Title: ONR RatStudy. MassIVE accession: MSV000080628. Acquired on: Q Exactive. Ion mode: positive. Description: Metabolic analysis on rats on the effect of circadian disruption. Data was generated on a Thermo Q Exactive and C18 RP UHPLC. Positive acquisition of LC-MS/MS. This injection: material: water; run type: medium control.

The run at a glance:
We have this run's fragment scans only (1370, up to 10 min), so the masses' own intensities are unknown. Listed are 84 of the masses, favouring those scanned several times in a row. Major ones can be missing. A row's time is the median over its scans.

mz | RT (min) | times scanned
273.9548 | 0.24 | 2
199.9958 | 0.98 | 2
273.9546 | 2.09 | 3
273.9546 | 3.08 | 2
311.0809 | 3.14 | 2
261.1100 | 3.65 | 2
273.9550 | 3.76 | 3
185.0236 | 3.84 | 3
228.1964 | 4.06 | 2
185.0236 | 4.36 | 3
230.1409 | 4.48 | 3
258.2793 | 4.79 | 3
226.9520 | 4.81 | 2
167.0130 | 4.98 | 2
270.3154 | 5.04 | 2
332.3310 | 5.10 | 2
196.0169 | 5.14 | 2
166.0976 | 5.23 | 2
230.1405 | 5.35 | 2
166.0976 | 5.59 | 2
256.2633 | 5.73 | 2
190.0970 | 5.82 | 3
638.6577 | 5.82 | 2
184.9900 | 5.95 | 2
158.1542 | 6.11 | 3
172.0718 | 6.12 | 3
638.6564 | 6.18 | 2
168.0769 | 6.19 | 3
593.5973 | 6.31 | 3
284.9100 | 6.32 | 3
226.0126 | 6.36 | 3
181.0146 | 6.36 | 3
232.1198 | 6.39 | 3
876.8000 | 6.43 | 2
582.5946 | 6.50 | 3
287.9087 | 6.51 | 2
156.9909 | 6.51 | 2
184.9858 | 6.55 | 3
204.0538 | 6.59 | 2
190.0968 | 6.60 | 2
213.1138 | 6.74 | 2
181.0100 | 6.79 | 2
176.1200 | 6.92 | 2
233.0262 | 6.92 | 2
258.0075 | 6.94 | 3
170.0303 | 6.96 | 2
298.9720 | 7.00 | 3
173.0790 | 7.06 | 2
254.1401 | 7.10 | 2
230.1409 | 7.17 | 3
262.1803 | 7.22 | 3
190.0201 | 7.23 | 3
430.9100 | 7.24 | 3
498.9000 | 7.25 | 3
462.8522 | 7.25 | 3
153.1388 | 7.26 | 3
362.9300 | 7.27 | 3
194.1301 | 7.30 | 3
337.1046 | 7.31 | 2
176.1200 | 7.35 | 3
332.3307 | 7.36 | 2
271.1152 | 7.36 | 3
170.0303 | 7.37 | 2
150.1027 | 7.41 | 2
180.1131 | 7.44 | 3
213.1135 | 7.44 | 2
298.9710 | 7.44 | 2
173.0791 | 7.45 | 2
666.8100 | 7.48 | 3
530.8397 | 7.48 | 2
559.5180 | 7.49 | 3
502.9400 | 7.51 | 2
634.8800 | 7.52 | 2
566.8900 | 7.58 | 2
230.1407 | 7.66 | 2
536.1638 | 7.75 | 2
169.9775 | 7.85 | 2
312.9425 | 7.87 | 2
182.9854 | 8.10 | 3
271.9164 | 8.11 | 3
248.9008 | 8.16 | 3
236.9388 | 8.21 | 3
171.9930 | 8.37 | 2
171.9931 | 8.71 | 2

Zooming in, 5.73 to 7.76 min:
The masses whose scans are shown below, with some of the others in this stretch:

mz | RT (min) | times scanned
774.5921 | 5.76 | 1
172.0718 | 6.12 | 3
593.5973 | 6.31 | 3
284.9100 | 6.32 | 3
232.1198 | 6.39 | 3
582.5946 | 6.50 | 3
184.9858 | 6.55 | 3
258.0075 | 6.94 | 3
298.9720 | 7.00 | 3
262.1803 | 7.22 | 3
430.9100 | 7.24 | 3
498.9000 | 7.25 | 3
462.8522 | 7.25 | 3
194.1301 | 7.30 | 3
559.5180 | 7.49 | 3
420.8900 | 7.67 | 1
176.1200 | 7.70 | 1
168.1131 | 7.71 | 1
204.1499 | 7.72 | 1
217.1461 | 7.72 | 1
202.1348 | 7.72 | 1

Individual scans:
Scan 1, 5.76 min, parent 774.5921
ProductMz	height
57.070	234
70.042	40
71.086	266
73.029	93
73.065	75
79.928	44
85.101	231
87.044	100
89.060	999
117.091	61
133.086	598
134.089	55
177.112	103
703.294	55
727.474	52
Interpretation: [M+NH4]+ of C39H80O13; a weak lead is CCCCCCCCCCCCCCCOCCOCCOCCOCCOCCOCCOCCOCCOCCOCCOCCOCCO or something close to it. Likely class: Organooxygen compounds.
Peaks:
177.112 C8H17O4+
133.086 C6H13O3+
117.091 C6H13O2+
89.060 C4H9O2+
87.044 C4H7O2+
85.101 C6H13+
73.065 C4H9O+
73.029 C3H5O2+
71.086 C5H11+
57.070 C4H9+

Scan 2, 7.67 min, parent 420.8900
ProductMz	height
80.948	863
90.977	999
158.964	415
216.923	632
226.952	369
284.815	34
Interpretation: Likely inorganic or metal-containing ion.

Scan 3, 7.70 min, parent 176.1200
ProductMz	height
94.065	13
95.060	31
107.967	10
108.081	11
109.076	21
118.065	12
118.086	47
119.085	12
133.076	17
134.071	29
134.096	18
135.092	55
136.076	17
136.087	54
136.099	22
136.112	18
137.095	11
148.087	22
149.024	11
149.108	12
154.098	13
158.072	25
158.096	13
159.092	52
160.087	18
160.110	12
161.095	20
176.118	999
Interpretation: Ion formula probably C10H14N3+.
Peaks:
176.118 C10H14N3+ (precursor)
161.095 C9H11N3+•
160.087 C9H10N3+
159.092 C10H11N2+
149.108 C9H13N2+
148.087 C8H10N3+
137.095 C7H11N3+•
136.112 C9H14N+
136.099 C8H12N2+•
136.087 C7H10N3+
135.092 C8H11N2+
134.096 C9H12N+
134.071 C7H8N3+
133.076 C8H9N2+
119.085 C9H11+
118.065 C8H8N+
109.076 C6H9N2+
108.081 C7H10N+
95.060 C5H7N2+
94.065 C6H8N+

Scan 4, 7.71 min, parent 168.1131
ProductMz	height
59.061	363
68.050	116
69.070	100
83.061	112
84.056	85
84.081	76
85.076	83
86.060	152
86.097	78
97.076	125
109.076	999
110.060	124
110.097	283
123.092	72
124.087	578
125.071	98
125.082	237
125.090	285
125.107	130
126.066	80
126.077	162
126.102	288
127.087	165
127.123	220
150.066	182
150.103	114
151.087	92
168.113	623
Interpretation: C8H14N3O+; most likely C8H13N3O as [M+H]+. No structure assigned.
Peaks:
168.113 C8H14N3O+ (precursor)
151.087 C8H11N2O+
150.103 C8H12N3+
127.087 C6H11N2O+
126.102 C6H12N3+
126.066 C5H8N3O+
125.107 C7H13N2+
125.071 C6H9N2O+
124.087 C6H10N3+
123.092 C7H11N2+
110.097 C7H12N+
110.060 C6H8NO+
109.076 C6H9N2+
97.076 C5H9N2+
86.097 C5H12N+
86.060 C4H8NO+
85.076 C4H9N2+
84.081 C5H10N+
84.056 C3H6N3+
83.061 C4H7N2+
69.070 C5H9+
68.050 C4H6N+
59.061 C2H7N2+

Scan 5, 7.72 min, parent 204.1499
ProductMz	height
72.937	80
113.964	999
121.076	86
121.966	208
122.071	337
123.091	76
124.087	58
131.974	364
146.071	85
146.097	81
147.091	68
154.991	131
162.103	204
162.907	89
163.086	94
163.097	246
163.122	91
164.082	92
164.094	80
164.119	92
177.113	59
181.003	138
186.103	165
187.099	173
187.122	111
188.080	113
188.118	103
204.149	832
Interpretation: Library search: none. Formula: undetermined. Precursor loses NH3 to 187.122, C3H6 to 162.103. Fragments with one fitting formula: 147.091 C9H11N2+, 146.097 C10H12N+, 146.071 C8H8N3+, 124.087 C6H10N3+, 123.091 C7H11N2+, 121.076 C7H9N2+.

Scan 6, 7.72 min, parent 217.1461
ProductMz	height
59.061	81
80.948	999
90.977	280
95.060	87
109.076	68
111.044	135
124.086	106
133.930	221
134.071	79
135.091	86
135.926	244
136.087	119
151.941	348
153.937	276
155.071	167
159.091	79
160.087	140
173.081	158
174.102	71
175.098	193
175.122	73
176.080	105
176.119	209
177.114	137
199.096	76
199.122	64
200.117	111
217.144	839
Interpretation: Ion formula probably C12H17N4+. Another ion of the same compound would help confirm this.

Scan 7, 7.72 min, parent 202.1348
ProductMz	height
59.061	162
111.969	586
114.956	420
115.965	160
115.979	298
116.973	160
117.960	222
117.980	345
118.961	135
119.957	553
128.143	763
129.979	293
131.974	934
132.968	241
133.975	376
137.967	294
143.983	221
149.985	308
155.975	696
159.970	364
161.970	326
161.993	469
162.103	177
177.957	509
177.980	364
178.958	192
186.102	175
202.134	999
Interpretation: Ion formula probably C12H16N3+. A better scan would help confirm this. Much of the strong signal is not assigned to this ion.

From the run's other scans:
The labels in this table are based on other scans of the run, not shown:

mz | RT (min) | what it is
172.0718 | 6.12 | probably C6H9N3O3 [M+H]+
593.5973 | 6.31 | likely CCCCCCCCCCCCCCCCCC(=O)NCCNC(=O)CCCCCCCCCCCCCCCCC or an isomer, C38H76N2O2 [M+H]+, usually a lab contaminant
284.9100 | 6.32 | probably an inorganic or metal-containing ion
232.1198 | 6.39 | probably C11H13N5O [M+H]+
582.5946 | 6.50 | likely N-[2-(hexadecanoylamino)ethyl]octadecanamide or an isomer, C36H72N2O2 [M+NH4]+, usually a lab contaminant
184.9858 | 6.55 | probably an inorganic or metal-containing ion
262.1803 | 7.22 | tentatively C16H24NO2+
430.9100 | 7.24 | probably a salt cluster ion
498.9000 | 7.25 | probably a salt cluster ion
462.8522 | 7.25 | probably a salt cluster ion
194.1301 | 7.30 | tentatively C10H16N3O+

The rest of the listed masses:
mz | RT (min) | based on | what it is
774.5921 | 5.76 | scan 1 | tentatively CCCCCCCCCCCCCCCOCCOCCOCCOCCOCCOCCOCCOCCOCCOCCOCCOCCO or an isomer, C39H80O13 [M+NH4]+, usually a lab contaminant
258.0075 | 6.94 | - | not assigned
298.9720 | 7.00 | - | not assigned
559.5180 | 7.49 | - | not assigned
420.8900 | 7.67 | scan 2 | probably an inorganic or metal-containing ion
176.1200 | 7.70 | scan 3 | tentatively C10H14N3+
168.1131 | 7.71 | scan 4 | probably C8H13N3O [M+H]+
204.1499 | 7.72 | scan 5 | not assigned
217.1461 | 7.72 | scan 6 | tentatively C12H17N4+
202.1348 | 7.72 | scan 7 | tentatively C12H16N3+ (the spectrum may be mixed)